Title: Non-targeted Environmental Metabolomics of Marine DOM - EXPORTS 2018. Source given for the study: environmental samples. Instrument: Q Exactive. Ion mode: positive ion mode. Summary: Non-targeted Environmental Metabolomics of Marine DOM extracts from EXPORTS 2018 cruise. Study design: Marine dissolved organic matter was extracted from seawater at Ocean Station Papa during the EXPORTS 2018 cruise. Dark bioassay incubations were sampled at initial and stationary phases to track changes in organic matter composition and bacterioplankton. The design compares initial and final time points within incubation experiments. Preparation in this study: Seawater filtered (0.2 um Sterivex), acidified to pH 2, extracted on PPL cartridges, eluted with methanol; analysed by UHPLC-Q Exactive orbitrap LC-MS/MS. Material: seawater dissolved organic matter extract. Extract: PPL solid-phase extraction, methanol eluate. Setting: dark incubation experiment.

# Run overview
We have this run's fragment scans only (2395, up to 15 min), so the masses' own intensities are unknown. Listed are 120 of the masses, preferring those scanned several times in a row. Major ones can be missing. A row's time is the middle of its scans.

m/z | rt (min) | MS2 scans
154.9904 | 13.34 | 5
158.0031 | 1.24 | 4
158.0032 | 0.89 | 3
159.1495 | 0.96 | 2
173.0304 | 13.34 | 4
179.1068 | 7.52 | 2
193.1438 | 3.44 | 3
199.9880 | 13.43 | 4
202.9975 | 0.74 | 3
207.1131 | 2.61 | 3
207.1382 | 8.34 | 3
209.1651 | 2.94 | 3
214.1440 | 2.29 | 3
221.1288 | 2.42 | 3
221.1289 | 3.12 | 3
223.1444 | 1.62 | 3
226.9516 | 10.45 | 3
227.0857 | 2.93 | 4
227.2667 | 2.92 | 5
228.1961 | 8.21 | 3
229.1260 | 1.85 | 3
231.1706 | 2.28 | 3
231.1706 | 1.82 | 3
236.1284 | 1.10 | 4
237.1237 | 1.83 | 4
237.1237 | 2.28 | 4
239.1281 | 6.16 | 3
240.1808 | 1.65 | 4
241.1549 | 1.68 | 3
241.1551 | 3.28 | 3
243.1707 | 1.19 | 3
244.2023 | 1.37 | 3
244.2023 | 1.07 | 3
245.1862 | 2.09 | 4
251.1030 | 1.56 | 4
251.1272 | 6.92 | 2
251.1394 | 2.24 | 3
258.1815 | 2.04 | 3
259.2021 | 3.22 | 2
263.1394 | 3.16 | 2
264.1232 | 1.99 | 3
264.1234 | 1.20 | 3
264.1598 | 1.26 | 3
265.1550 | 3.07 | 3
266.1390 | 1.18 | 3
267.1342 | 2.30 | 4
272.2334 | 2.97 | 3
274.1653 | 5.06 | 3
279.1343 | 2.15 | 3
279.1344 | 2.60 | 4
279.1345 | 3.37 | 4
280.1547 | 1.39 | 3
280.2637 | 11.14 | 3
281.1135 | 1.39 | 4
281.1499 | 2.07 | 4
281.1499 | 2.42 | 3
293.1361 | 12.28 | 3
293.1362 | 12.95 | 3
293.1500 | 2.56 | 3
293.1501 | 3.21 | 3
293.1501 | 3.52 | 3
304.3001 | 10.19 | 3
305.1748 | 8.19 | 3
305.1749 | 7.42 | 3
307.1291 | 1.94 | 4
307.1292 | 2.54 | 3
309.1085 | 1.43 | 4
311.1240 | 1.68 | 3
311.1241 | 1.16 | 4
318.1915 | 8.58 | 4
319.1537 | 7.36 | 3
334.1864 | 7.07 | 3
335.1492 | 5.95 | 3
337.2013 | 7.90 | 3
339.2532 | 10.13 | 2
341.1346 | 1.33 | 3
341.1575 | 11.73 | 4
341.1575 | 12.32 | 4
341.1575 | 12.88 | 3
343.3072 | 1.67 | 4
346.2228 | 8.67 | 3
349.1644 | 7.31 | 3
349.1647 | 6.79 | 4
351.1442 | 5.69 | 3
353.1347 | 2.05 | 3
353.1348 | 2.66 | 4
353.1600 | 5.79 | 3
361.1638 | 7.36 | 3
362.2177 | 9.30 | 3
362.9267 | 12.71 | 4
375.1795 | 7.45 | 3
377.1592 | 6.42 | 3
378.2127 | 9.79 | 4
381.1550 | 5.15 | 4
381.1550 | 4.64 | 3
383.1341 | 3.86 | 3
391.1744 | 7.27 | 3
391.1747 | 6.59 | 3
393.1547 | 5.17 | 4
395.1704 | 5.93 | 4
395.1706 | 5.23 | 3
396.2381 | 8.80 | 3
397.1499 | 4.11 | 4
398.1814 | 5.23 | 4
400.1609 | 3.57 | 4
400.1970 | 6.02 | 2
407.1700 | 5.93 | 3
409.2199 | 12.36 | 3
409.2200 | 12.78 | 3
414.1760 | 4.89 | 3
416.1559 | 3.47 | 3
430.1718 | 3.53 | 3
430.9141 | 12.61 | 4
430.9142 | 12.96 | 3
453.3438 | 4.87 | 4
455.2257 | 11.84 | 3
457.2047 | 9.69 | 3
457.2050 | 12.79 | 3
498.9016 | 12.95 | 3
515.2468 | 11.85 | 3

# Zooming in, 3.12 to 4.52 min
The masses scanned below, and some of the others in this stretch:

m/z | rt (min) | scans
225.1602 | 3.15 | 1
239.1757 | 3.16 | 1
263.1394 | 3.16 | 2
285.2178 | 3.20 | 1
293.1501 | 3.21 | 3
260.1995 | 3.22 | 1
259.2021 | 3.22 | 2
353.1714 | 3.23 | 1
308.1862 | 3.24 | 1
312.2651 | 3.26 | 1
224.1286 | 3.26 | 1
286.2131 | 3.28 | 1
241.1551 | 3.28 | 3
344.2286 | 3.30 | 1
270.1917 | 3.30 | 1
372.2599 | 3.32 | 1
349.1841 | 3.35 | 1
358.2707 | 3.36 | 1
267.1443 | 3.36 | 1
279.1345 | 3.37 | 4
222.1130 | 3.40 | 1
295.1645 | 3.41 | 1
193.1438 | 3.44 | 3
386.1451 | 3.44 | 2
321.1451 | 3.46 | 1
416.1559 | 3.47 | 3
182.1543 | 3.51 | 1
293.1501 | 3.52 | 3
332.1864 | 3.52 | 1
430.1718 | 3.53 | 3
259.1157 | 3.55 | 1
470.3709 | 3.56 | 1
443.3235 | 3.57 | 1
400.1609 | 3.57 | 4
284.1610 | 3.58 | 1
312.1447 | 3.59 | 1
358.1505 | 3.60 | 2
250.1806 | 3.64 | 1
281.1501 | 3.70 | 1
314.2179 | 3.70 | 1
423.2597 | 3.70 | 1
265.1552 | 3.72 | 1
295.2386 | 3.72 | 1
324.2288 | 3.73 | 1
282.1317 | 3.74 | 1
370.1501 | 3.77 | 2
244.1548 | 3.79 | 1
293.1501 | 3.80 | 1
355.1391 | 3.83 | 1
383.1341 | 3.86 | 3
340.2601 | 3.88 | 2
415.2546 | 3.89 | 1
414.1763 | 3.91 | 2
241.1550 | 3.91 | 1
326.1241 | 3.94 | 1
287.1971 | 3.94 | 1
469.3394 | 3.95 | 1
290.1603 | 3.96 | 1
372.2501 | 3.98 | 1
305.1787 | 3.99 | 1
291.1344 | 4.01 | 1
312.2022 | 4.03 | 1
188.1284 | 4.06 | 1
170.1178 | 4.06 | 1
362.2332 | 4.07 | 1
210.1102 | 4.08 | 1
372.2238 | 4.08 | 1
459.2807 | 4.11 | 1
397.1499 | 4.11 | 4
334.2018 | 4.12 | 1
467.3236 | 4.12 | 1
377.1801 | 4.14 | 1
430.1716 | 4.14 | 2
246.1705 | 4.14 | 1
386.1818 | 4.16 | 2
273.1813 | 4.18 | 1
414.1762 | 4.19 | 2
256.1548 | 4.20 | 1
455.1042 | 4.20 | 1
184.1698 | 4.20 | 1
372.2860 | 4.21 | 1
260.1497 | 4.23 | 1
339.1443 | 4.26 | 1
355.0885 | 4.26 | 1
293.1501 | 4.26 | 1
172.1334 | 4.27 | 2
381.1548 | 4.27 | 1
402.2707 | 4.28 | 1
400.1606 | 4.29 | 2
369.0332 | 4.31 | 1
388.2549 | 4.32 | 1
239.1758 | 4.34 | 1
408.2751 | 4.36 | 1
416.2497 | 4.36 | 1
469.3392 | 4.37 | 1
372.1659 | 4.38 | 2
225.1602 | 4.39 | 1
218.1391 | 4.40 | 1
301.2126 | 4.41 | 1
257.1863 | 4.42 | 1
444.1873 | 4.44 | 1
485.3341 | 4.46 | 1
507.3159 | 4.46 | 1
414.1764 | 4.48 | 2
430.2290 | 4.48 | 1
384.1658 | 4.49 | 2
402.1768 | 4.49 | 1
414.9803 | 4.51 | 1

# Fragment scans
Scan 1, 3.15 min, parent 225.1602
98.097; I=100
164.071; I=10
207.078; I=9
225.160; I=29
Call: Ion formula C12H21N2O2+; adduct and structure open.
Peak formulas, by exact mass:
- 225.160 = precursor
- 98.097 = C6H12N+

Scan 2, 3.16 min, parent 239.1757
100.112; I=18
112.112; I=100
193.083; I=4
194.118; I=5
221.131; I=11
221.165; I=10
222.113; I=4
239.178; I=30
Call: Ion formula C13H23N2O2+; adduct and structure open.
Peak formulas, by exact mass:
- 239.178 = precursor
- 221.165 = C13H21N2O+ (H2O lost)
- 194.118 = C11H16NO2+ (C2H7N lost)
- 112.112 = C7H14N+
- 100.112 = C6H14N+

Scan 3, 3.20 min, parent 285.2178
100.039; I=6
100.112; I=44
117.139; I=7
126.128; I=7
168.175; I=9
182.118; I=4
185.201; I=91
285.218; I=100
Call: Level 4: C15H28N2O3 | [M+H]+.
Peak formulas, by exact mass:
- 285.218 = precursor
- 185.201 = C11H25N2+
- 182.118 = C10H16NO2+
- 168.175 = C11H22N+
- 126.128 = C8H16N+
- 117.139 = C6H17N2+
- 100.112 = C6H14N+
- 100.039 = C4H6NO2+

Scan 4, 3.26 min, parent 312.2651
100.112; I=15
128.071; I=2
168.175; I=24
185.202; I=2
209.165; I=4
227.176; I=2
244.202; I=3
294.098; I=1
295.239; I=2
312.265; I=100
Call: Ion formula C17H34N3O2+; adduct and structure open.
Peak formulas, by exact mass:
- 312.265 = precursor
- 295.239 = C17H31N2O2+ (NH3 lost)
- 244.202 = C12H26N3O2+ (C5H8 lost)
- 227.176 = C12H23N2O2+ (C5H11N lost)
- 209.165 = C12H21N2O+
- 185.202 = C11H25N2+
- 168.175 = C11H22N+
- 128.071 = C6H10NO2+
- 100.112 = C6H14N+

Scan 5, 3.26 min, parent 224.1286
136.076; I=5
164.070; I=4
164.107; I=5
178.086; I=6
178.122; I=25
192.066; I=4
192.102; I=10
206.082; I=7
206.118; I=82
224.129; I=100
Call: Ion formula C12H18NO3+; adduct and structure open.
Peak formulas, by exact mass:
- 224.129 = precursor
- 206.118 = C12H16NO2+ (H2O lost)
- 192.102 = C11H14NO2+ (CH4O lost)
- 178.122 = C11H16NO+ (CH2O2 lost)
- 178.086 = C10H12NO2+ (C2H6O lost)
- 164.107 = C10H14NO+ (C2H4O2 lost)
- 164.070 = C9H10NO2+ (C3H8O lost)
- 136.076 = C8H10NO+ (C4H8O2 lost)

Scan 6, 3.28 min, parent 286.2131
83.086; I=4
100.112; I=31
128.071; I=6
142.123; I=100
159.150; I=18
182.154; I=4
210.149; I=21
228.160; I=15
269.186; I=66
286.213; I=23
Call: Ion C14H28N3O3+, likely [M+H]+ of C14H27N3O3; structure open.
Structure candidates for C14H27N3O3 [M+H]+, most likely first:
- CC(=O)NCCCCCCNC(=O)CCCCC(N)=O (in silico) 19%
- other 81%
Peak formulas, by exact mass:
- 286.213 = precursor
- 269.186 = C14H25N2O3+ (NH3 lost)
- 228.160 = C12H22NO3+ (C2H6N2 lost)
- 210.149 = C12H20NO2+ (C2H8N2O lost)
- 182.154 = C11H20NO+
- 159.150 = C8H19N2O+
- 142.123 = C8H16NO+
- 128.071 = C6H10NO2+
- 100.112 = C6H14N+
- 83.086 = C6H11+

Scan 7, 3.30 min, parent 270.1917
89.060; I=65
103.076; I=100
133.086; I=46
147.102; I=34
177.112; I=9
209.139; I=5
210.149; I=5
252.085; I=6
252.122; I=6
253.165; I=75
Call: [M+NH4]+ of C11H24O6: 2,5,8,11,14-Pentaoxahexadecan-16-ol, COCCOCCOCCOCCOCCO. Class: Organooxygen compounds.
Structure candidates for C11H24O6 [M+NH4]+, most likely first:
- 2,5,8,11,14-Pentaoxahexadecan-16-ol, COCCOCCOCCOCCOCCO 93%
- other 7%
Peak formulas, by exact mass:
- 253.165 = C11H25O6+ (NH3 lost)
- 209.139 = C9H21O5+ (C2H7NO lost)
- 177.112 = C8H17O4+
- 147.102 = C7H15O3+ from *CCOCCOCCOC
- 133.086 = C6H13O3+
- 103.076 = C5H11O2+ from *CCOCCOC
- 89.060 = C4H9O2+

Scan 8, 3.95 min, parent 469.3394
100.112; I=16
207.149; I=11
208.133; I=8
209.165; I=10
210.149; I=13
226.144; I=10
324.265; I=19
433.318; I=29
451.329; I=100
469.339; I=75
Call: Ion C24H45N4O5+, likely [M+H]+ of C24H44N4O5; structure open. Class: Lactams.
Peak formulas, by exact mass:
- 469.339 = precursor
- 451.329 = C24H43N4O4+ (H2O lost)
- 433.318 = C24H41N4O3+ (2 H2O lost)
- 324.265 = C18H34N3O2+
- 226.144 = C12H20NO3+
- 210.149 = C12H20NO2+
- 209.165 = C12H21N2O+
- 208.133 = C12H18NO2+
- 207.149 = C12H19N2O+
- 100.112 = C6H14N+

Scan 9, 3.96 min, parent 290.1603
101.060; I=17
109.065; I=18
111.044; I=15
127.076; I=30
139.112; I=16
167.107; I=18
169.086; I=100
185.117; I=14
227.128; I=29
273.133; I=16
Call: Ion formula C13H24NO6+; adduct and structure open.
Peak formulas, by exact mass:
- 273.133 = C13H21O6+ (NH3 lost)
- 227.128 = C12H19O4+ (CH5NO2 lost)
- 185.117 = C10H17O3+
- 169.086 = C9H13O3+
- 167.107 = C10H15O2+
- 139.112 = C9H15O+
- 127.076 = C7H11O2+
- 111.044 = C6H7O2+
- 109.065 = C7H9O+
- 101.060 = C5H9O2+

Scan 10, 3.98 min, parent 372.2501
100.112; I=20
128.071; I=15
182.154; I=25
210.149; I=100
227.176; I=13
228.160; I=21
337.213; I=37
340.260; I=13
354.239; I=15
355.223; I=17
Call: Ion C18H34N3O5+, likely [M+H]+ of C18H33N3O5; structure open.
Peak formulas, by exact mass:
- 355.223 = C18H31N2O5+ (NH3 lost)
- 354.239 = C18H32N3O4+ (H2O lost)
- 337.213 = C18H29N2O4+ (H2O + NH3 lost)
- 228.160 = C12H22NO3+
- 227.176 = C12H23N2O2+
- 210.149 = C12H20NO2+
- 182.154 = C11H20NO+
- 128.071 = C6H10NO2+
- 100.112 = C6H14N+

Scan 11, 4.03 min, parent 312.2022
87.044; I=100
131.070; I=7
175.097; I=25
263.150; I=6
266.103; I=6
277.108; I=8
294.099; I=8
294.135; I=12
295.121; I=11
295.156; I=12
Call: Ion C13H30NO7+, likely [M+NH4]+ of C13H26O7; structure open.
Peak formulas, by exact mass:
- 263.150 = C12H23O6+
- 131.070 = C6H11O3+
- 87.044 = C4H7O2+

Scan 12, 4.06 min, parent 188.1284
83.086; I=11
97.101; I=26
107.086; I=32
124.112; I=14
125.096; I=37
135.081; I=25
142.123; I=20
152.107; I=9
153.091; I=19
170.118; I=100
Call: [M+H]+ of C9H17NO3; best candidate, uncertain: 9-amino-9-oxononanoic acid, NC(=O)CCCCCCCC(=O)O. Class: Fatty Acyls.
Structure candidates for C9H17NO3 [M+H]+, most likely first:
- 9-amino-9-oxononanoic acid, NC(=O)CCCCCCCC(=O)O 53%
- 8-amino-7-oxononanoic acid, CC(N)C(=O)CCCCCC(=O)O 7%
- 8-amino-2-methyl-8-oxooctanoic acid, CC(CCCCCC(N)=O)C(=O)O 5%
- other 35%
Peak formulas, by exact mass:
- 170.118 = C9H16NO2+ (H2O lost)
- 153.091 = C9H13O2+ (H2O + NH3 lost)
- 152.107 = C9H14NO+ (2 H2O lost)
- 142.123 = C8H16NO+ (CH2O2 lost)
- 135.081 = C9H11O+ (2 H2O + NH3 lost)
- 125.096 = C8H13O+ (CH5NO2 lost)
- 124.112 = C8H14N+ (CH2O2 + H2O lost)
- 107.086 = C8H11+
- 97.101 = C7H13+ (C2H5NO3 lost)
- 83.086 = C6H11+

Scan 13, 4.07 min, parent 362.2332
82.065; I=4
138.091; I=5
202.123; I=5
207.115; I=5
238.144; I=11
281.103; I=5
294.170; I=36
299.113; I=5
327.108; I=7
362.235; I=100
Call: Ion C21H32NO4+, likely [M+H]+ of C21H31NO4; structure open.
Peak formulas, by exact mass:
- 362.235 = precursor
- 294.170 = C16H24NO4+ (C5H8 lost)
- 238.144 = C13H20NO3+
- 202.123 = C13H16NO+
- 138.091 = C8H12NO+
- 82.065 = C5H8N+

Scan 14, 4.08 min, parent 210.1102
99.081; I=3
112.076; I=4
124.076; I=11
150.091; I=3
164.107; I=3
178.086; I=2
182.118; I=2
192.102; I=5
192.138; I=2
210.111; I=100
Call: Appears at about the same time as scan 12, and the two masses fit one molecule, C9H17NO3, as [M+H]+ there and [M+Na]+ here. That would make the ion C9H17NNaO3+.
Peak formulas, by exact mass:
- 210.111 = precursor
- 150.091 = C9H12NO+
- 124.076 = C7H10NO+
- 112.076 = C6H10NO+ (C3H7NaO2 lost)
- 99.081 = C6H11O+

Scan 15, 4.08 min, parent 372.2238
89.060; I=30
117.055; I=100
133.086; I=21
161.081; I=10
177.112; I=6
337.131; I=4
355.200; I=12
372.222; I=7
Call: [M+NH4]+ of C15H30O9, probably COC(=O)COCCOCCOCCOCCOCCOCCO. Class: Carboxylic acids and derivatives.
Structure candidates for C15H30O9 [M+NH4]+, most likely first:
- COC(=O)COCCOCCOCCOCCOCCOCCO 73%
- O=C(O)CCOCCOCCOCCOCCOCCOCCO 5%
- other 22%
Peak formulas, by exact mass:
- 372.222 = precursor
- 177.112 = C8H17O4+ from *CCOCCOCCOCCO
- 161.081 = C7H13O4+
- 133.086 = C6H13O3+ from *CCOCCOCCO
- 117.055 = C5H9O3+
- 89.060 = C4H9O2+ from *CCOCCO

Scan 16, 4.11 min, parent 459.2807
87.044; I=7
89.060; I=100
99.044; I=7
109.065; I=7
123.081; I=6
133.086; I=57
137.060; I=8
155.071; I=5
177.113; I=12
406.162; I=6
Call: Tentative composition C20H43O11+. May be an in-source fragment.
Peak formulas, by exact mass:
- 177.113 = C8H17O4+
- 155.071 = C8H11O3+
- 137.060 = C8H9O2+
- 133.086 = C6H13O3+
- 109.065 = C7H9O+
- 99.044 = C5H7O2+
- 89.060 = C4H9O2+
- 87.044 = C4H7O2+

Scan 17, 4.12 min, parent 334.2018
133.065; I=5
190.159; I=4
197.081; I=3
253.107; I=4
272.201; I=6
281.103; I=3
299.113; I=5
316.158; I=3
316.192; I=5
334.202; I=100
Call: Ion formula C19H28NO4+; adduct and structure open.
Peak formulas, by exact mass:
- 334.202 = precursor
- 272.201 = C18H26NO+ (CH2O3 lost)
- 197.081 = C10H13O4+
- 190.159 = C13H20N+
- 133.065 = C9H9O+

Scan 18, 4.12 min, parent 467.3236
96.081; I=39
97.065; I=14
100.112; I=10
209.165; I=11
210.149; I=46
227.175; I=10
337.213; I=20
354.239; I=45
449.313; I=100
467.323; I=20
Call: Ion C24H43N4O5+, likely [M+H]+ of C24H42N4O5; structure open. Class: Lactams.
Peak formulas, by exact mass:
- 467.323 = precursor
- 449.313 = C24H41N4O4+ (H2O lost)
- 354.239 = C18H32N3O4+
- 337.213 = C18H29N2O4+
- 227.175 = C12H23N2O2+
- 210.149 = C12H20NO2+
- 209.165 = C12H21N2O+
- 100.112 = C6H14N+
- 97.065 = C6H9O+
- 96.081 = C6H10N+

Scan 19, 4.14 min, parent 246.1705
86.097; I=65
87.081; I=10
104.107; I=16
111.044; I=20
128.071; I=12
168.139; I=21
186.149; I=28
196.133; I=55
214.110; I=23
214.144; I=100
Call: Ion formula C12H24NO4+; adduct and structure open.
Peak formulas, by exact mass:
- 214.144 = C11H20NO3+ (CH4O lost)
- 196.133 = C11H18NO2+
- 186.149 = C10H20NO2+ (C2H4O2 lost)
- 168.139 = C10H18NO+ (C2H6O3 lost)
- 128.071 = C6H10NO2+
- 111.044 = C6H7O2+
- 104.107 = C5H14NO+
- 87.081 = C5H11O+
- 86.097 = C5H12N+

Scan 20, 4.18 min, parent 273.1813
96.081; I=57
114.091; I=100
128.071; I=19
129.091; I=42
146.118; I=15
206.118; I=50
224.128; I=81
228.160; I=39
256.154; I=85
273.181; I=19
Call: Ion C13H25N2O4+, likely [M+H]+ of C13H24N2O4; structure open. Class: Fatty Acyls.
Structure candidates for C13H24N2O4 [M+H]+, most likely first:
- COC(=O)CCCCCNC(=O)CCCCC(N)=O (in silico) 19%
- other 81%
Peak formulas, by exact mass:
- 273.181 = precursor
- 256.154 = C13H22NO4+ (NH3 lost)
- 228.160 = C12H22NO3+ (CH3NO lost)
- 224.128 = C12H18NO3+
- 206.118 = C12H16NO2+
- 146.118 = C7H16NO2+
- 129.091 = C7H13O2+
- 128.071 = C6H10NO2+
- 114.091 = C6H12NO+
- 96.081 = C6H10N+

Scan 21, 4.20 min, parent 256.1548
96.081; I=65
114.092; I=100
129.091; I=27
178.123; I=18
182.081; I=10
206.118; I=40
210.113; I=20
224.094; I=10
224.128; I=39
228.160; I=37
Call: Comes out with scan 20, and the two masses fit one molecule, C13H24N2O4, as [M+H]+ there and [M+H-NH3]+ here. That would make the ion C13H22NO4+.
Peak formulas, by exact mass:
- 228.160 = C12H22NO3+ (CO lost)
- 224.128 = C12H18NO3+ (CH4O lost)
- 210.113 = C11H16NO3+ (C2H6O lost)
- 206.118 = C12H16NO2+
- 182.081 = C9H12NO3+ (C4H10O lost)
- 178.123 = C11H16NO+ (C2H6O3 lost)
- 129.091 = C7H13O2+
- 114.092 = C6H12NO+
- 96.081 = C6H10N+

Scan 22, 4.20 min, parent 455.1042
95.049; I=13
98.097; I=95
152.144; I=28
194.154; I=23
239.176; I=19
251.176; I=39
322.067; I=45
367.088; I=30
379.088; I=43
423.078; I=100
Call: Mass differences fit CH4O to 423.078. Small ions: 152.144 C10H18N+, 98.097 C6H12N+, 95.049 C6H7O+. Tentative formulas, best first: C20H24ClN2O6S+ 0.25.

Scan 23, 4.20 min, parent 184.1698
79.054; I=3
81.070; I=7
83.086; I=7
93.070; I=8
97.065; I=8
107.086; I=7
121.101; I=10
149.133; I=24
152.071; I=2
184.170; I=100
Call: Ion formula C11H22NO+; adduct and structure open.
Peak formulas, by exact mass:
- 184.170 = precursor
- 149.133 = C11H17+ (H2O + NH3 lost)
- 121.101 = C9H13+
- 107.086 = C8H11+
- 97.065 = C6H9O+ (C5H13N lost)
- 93.070 = C7H9+
- 83.086 = C6H11+
- 81.070 = C6H9+
- 79.054 = C6H7+

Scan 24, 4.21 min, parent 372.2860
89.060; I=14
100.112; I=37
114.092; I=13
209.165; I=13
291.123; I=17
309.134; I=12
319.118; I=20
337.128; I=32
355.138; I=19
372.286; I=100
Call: Tentative composition C19H38N3O4+.

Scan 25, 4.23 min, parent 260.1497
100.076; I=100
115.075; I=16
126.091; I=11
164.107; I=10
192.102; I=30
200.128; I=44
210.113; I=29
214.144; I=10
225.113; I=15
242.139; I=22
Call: Ion C12H22NO5+, likely [M+H]+ of C12H21NO5; structure open.
Structure candidates for C12H21NO5 [M+H]+, most likely first:
- O=C(O)CCCCCC(=O)NCCCCC(=O)O (in silico) 11%
- 6-(5-carboxypentylamino)-6-oxohexanoic acid, O=C(O)CCCCCNC(=O)CCCCC(=O)O 4%
- CC(C)C(NC(=O)CCCCCC(=O)O)C(=O)O (in silico) 3%
- other 82%
Peak formulas, by exact mass:
- 242.139 = C12H20NO4+ (H2O lost)
- 225.113 = C12H17O4+ (H2O + NH3 lost)
- 214.144 = C11H20NO3+ (CH2O2 lost)
- 210.113 = C11H16NO3+
- 200.128 = C10H18NO3+ (C2H4O2 lost)
- 192.102 = C11H14NO2+
- 164.107 = C10H14NO+
- 126.091 = C7H12NO+
- 115.075 = C6H11O2+
- 100.076 = C5H10NO+

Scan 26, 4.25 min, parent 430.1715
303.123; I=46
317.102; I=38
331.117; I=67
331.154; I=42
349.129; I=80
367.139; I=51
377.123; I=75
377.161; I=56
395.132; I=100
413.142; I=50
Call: Ion C19H28NO10+, likely [M+NH4]+ of C19H24O10; structure open.
Peak formulas, by exact mass:
- 377.123 = C19H21O8+ (2 H2O + NH3 lost)
- 367.139 = C18H23O8+ (CH5NO2 lost)
- 349.129 = C18H21O7+
- 331.117 = C18H19O6+
- 317.102 = C17H17O6+
- 303.123 = C17H19O5+

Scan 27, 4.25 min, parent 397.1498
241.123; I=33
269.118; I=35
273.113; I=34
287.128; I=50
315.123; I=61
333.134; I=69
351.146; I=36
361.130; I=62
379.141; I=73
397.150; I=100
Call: Ion C19H25O9+, likely [M+H]+ of C19H24O9; structure open.
Peak formulas, by exact mass:
- 397.150 = precursor
- 361.130 = C19H21O7+ (2 H2O lost)
- 333.134 = C18H21O6+ (CH2O2 + H2O lost)
- 315.123 = C18H19O5+
- 287.128 = C17H19O4+
- 273.113 = C16H17O4+
- 269.118 = C17H17O3+
- 241.123 = C16H17O2+

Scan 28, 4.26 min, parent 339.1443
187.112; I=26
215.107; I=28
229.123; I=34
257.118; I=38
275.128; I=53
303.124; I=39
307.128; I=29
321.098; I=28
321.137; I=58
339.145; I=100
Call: Ion C17H23O7+, likely [M+H]+ of C17H22O7; structure open.
Peak formulas, by exact mass:
- 339.145 = precursor
- 303.124 = C17H19O5+ (2 H2O lost)
- 275.128 = C16H19O4+ (CH2O2 + H2O lost)
- 257.118 = C16H17O3+
- 229.123 = C15H17O2+
- 215.107 = C14H15O2+
- 187.112 = C13H15O+

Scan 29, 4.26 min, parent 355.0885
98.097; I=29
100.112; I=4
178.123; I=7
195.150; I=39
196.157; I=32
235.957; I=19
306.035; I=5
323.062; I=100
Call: Mass differences fit CH4O to 323.062. Small ions: 98.097 C6H12N+.

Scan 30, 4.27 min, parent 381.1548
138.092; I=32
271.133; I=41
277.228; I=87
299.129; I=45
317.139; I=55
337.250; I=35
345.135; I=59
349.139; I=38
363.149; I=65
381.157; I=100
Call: Ion C19H25O8+, likely [M+H]+ of C19H24O8; structure open.
Peak formulas, by exact mass:
- 381.157 = precursor
- 317.139 = C18H21O5+ (CH2O2 + H2O lost)
- 299.129 = C18H19O4+
- 271.133 = C17H19O3+

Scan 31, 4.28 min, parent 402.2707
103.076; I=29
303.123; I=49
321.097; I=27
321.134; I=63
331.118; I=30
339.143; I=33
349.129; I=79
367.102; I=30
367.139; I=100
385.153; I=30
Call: Ion C17H40NO9+, likely [M+NH4]+ of C17H36O9; structure open. Some main peaks are unassigned, so the spectrum may be mixed.

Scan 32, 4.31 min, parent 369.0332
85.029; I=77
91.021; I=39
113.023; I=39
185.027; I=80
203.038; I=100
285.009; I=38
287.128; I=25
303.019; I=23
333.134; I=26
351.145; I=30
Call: Small ions: 113.023 C5H5O3+, 85.029 C4H5O2+.

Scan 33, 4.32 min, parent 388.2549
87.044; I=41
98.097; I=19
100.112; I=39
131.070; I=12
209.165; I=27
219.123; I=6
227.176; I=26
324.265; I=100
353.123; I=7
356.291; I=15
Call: Tentative composition C16H38NO9+. This scan alone may not settle the call. Some main peaks are unassigned, so the spectrum may be mixed.

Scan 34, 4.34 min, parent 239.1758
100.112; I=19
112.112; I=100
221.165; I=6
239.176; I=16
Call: Ion C13H23N2O2+, likely [M+H]+ of C13H22N2O2; structure open.
Peak formulas, by exact mass:
- 239.176 = precursor
- 221.165 = C13H21N2O+ (H2O lost)
- 112.112 = C7H14N+
- 100.112 = C6H14N+

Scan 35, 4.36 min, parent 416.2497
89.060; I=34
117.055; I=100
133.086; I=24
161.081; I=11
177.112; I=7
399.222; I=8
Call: [M+NH4]+ of C17H34O10; a weak lead is COC(=O)COCCOCCOCCOCCOCCOCCOCCO or something close to it. Class: Carboxylic acids and derivatives.
Structure candidates for C17H34O10 [M+NH4]+, most likely first:
- COC(=O)COCCOCCOCCOCCOCCOCCOCCO 38%
- other 62%
Peak formulas, by exact mass:
- 399.222 = C17H35O10+ (NH3 lost)
- 177.112 = C8H17O4+
- 161.081 = C7H13O4+
- 133.086 = C6H13O3+
- 117.055 = C5H9O3+
- 89.060 = C4H9O2+

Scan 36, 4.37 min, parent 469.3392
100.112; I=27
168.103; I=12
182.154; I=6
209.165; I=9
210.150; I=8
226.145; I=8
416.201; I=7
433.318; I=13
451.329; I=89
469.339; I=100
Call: Ion C24H45N4O5+, likely [M+H]+ of C24H44N4O5; structure open. Class: Lactams.
Peak formulas, by exact mass:
- 469.339 = precursor
- 451.329 = C24H43N4O4+ (H2O lost)
- 433.318 = C24H41N4O3+ (2 H2O lost)
- 226.145 = C12H20NO3+
- 210.150 = C12H20NO2+
- 209.165 = C12H21N2O+
- 182.154 = C11H20NO+
- 168.103 = C9H14NO2+
- 100.112 = C6H14N+

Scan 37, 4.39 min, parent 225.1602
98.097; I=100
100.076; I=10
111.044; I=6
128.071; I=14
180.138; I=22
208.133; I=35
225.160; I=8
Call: Ion formula C12H21N2O2+; adduct and structure open.
Peak formulas, by exact mass:
- 225.160 = precursor
- 208.133 = C12H18NO2+ (NH3 lost)
- 180.138 = C11H18NO+ (CH3NO lost)
- 128.071 = C6H10NO2+ (C6H11N lost)
- 111.044 = C6H7O2+
- 100.076 = C5H10NO+
- 98.097 = C6H12N+

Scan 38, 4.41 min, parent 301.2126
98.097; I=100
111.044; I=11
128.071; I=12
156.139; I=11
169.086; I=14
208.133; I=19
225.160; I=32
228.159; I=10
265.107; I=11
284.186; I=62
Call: Ion formula C15H29N2O4+; adduct and structure open.
Peak formulas, by exact mass:
- 284.186 = C15H26NO4+ (NH3 lost)
- 228.159 = C12H22NO3+ (C3H7NO lost)
- 225.160 = C12H21N2O2+ (C3H8O2 lost)
- 208.133 = C12H18NO2+
- 169.086 = C9H13O3+
- 156.139 = C9H18NO+
- 128.071 = C6H10NO2+
- 111.044 = C6H7O2+
- 98.097 = C6H12N+

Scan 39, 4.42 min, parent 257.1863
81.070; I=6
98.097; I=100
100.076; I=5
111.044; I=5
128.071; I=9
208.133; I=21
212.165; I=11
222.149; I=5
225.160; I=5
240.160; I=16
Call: Ion C13H25N2O3+, likely [M+H]+ of C13H24N2O3; structure open.
Peak formulas, by exact mass:
- 240.160 = C13H22NO3+ (NH3 lost)
- 225.160 = C12H21N2O2+ (CH4O lost)
- 222.149 = C13H20NO2+ (H2O + NH3 lost)
- 212.165 = C12H22NO2+ (CH3NO lost)
- 208.133 = C12H18NO2+
- 128.071 = C6H10NO2+
- 111.044 = C6H7O2+
- 100.076 = C5H10NO+
- 98.097 = C6H12N+
- 81.070 = C6H9+

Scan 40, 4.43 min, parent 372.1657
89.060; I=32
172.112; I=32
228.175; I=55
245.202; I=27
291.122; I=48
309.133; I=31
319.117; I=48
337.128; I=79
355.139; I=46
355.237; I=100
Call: Ion formula C17H26NO8+; adduct and structure open.
Peak formulas, by exact mass:
- 355.139 = C17H23O8+ (NH3 lost)
- 319.117 = C17H19O6+ (2 H2O + NH3 lost)
- 309.133 = C16H21O6+ (CH5NO2 lost)
- 291.122 = C16H19O5+
- 172.112 = C12H14N+
- 89.060 = C4H9O2+

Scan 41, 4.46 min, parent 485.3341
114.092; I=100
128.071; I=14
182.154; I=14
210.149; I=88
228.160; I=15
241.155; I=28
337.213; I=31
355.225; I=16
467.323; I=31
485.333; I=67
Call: Ion C24H45N4O6+, likely [M+H]+ of C24H44N4O6; structure open.
Peak formulas, by exact mass:
- 485.333 = precursor
- 467.323 = C24H43N4O5+ (H2O lost)
- 355.225 = C21H29N3O2+•
- 337.213 = C18H29N2O4+
- 241.155 = C12H21N2O3+
- 228.160 = C12H22NO3+
- 210.149 = C12H20NO2+
- 182.154 = C11H20NO+
- 128.071 = C6H10NO2+
- 114.092 = C6H12NO+

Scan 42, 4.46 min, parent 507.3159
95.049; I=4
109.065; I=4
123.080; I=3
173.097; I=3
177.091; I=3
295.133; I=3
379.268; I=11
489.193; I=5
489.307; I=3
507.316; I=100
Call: Comes out with scan 41, and the two masses fit one molecule, C24H44N4O6, as [M+H]+ there and [M+Na]+ here. That would make the ion C24H44N4NaO6+.
Peak formulas, by exact mass:
- 507.316 = precursor
- 489.307 = C24H42N4NaO5+ (H2O lost)
- 379.268 = C18H36N4NaO3+
- 177.091 = C11H13O2+
- 173.097 = C12H13O+
- 109.065 = C7H9O+
- 95.049 = C6H7O+

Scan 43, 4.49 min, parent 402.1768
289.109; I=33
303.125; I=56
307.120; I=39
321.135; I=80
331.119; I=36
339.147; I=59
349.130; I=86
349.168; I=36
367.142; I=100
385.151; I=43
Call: Ion formula C18H28NO9+; adduct and structure open. This scan alone may not settle the call.

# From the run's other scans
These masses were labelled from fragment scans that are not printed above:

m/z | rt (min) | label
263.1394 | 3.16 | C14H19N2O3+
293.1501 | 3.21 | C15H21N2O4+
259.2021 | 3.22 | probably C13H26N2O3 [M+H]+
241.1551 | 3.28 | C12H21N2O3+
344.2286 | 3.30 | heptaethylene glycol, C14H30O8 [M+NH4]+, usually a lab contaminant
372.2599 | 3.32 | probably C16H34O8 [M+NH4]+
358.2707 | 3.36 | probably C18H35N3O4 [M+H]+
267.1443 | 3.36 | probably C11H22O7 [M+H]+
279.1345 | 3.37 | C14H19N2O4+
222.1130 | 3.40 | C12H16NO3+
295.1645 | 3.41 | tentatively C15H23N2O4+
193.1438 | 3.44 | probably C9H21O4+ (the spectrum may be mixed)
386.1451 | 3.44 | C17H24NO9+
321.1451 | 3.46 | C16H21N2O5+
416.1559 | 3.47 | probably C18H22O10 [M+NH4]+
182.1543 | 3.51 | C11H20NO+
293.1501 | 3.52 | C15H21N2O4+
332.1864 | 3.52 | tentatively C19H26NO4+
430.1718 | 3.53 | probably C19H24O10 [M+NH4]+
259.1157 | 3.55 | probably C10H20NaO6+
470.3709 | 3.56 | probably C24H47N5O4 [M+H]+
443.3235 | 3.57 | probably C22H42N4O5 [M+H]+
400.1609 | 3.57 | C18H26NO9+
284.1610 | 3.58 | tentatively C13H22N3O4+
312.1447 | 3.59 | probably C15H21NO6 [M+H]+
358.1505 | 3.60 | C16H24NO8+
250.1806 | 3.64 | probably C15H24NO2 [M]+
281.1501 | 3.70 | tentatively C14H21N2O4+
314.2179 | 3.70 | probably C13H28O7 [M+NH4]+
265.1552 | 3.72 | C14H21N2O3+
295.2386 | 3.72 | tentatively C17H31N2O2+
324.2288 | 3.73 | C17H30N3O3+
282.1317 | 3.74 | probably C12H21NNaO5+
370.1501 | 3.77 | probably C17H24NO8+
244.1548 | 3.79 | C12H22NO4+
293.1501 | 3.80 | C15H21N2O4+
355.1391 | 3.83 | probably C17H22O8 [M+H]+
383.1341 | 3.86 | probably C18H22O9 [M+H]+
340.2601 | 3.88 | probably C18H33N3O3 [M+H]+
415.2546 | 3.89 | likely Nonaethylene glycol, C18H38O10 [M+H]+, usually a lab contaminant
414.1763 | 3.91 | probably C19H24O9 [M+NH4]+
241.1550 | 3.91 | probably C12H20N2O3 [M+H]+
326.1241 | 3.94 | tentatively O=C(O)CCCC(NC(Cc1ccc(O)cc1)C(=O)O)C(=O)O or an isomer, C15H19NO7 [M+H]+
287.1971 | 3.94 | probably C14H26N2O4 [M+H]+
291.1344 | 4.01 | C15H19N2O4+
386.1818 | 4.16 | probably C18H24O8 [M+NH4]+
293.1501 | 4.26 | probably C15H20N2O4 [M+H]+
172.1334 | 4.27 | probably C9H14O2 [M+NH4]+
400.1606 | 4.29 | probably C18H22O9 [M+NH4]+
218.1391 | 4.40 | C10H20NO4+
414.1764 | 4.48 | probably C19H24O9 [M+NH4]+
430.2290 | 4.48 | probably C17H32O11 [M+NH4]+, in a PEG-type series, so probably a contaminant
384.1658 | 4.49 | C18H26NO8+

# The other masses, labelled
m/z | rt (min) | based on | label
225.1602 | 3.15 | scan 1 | C12H21N2O2+
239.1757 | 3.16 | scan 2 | C13H23N2O2+
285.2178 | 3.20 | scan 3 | probably C15H28N2O3 [M+H]+
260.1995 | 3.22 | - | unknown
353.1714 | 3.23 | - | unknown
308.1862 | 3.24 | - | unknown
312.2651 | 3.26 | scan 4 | C17H34N3O2+
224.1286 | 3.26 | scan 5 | C12H18NO3+
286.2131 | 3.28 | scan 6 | probably C14H27N3O3 [M+H]+
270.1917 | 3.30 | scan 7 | 2,5,8,11,14-Pentaoxahexadecan-16-ol, C11H24O6 [M+NH4]+, usually a lab contaminant
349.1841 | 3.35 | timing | probably [M+Na]+ of the molecule that gives 344.2286 (heptaethylene glycol), usually a lab contaminant
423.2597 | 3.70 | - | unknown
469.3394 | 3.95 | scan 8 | probably C24H44N4O5 [M+H]+
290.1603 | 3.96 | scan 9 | C13H24NO6+
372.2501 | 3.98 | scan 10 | probably C18H33N3O5 [M+H]+
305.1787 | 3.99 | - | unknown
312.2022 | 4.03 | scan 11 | probably C13H26O7 [M+NH4]+
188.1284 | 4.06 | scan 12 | tentatively 9-amino-9-oxononanoic acid, C9H17NO3 [M+H]+
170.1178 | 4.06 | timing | probably [M+H-H2O]+ of the molecule that gives 188.1284 (tentatively 9-amino-9-oxononanoic acid)
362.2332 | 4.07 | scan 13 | probably C21H31NO4 [M+H]+
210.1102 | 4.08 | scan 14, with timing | probably [M+Na]+ of the molecule that gives 188.1284 (tentatively 9-amino-9-oxononanoic acid)
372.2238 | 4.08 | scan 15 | likely COC(=O)COCCOCCOCCOCCOCCOCCO, C15H30O9 [M+NH4]+, usually a lab contaminant
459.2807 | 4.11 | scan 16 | tentatively C20H43O11+, in a PEG-type series, so probably a contaminant
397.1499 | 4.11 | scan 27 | probably C19H24O9 [M+H]+
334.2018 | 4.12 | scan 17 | C19H28NO4+
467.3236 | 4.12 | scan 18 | probably C24H42N4O5 [M+H]+
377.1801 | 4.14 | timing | probably [M+Na]+ of the molecule that gives 372.2238 (likely COC(=O)COCCOCCOCCOCCOCCOCCO), usually a lab contaminant
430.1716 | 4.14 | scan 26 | probably C19H24O10 [M+NH4]+
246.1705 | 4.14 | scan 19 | C12H24NO4+
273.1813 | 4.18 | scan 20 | probably C13H24N2O4 [M+H]+
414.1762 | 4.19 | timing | probably [M+NH4]+ of the molecule that gives 397.1499 (C19H24O9)
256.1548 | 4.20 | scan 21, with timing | probably [M+H-NH3]+ of the molecule that gives 273.1813 (C13H24N2O4)
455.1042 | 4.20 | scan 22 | unknown
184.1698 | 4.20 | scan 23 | C11H22NO+
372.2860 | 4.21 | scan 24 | tentatively C19H38N3O4+
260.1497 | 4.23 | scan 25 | probably C12H21NO5 [M+H]+
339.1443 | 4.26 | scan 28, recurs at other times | probably C17H22O7 [M+H]+ (perhaps background, or a peak's tail)
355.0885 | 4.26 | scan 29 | unknown
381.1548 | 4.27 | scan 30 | probably C19H24O8 [M+H]+
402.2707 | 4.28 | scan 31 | probably C17H36O9 [M+NH4]+ (the spectrum may be mixed)
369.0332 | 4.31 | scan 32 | unknown
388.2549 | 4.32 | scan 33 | tentatively C16H38NO9+ (the spectrum may be mixed), in a PEG-type series, so probably a contaminant
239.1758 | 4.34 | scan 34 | probably C13H22N2O2 [M+H]+
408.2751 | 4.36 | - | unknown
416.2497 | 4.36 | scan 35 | tentatively COC(=O)COCCOCCOCCOCCOCCOCCOCCO or an isomer, C17H34O10 [M+NH4]+, usually a lab contaminant
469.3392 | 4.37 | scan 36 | probably C24H44N4O5 [M+H]+
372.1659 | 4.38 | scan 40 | C17H26NO8+
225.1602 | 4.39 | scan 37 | C12H21N2O2+
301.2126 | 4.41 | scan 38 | C15H29N2O4+
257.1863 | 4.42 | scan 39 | probably C13H24N2O3 [M+H]+
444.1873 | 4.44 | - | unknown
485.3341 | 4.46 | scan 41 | probably C24H44N4O6 [M+H]+
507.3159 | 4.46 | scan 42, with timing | probably [M+Na]+ of the molecule that gives 485.3341 (C24H44N4O6)
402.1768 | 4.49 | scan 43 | probably C18H28NO9+
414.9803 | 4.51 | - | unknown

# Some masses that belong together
- At 3.30 min, 2 masses probably come from one molecule, heptaethylene glycol (C14H30O8), usually a lab contaminant: 344.2286 [M+NH4]+ and 349.1841 [M+Na]+.
- At 4.06 min, 3 masses probably come from one molecule, tentatively 9-amino-9-oxononanoic acid (C9H17NO3): 188.1284 [M+H]+, 210.1102 [M+Na]+ and 170.1178 [M+H-H2O]+.
- At 4.08 min, 2 masses probably come from one molecule, likely COC(=O)COCCOCCOCCOCCOCCOCCO (C15H30O9), usually a lab contaminant: 372.2238 [M+NH4]+ and 377.1801 [M+Na]+.
- At 4.11 min, 2 masses probably come from one molecule, C19H24O9: 397.1499 [M+H]+ and 414.1762 [M+NH4]+.
- At 4.18 min, 2 masses probably come from one molecule, C13H24N2O4: 273.1813 [M+H]+ and 256.1548 [M+H-NH3]+.
- At 4.46 min, 2 masses probably come from one molecule, C24H44N4O6: 485.3341 [M+H]+ and 507.3159 [M+Na]+.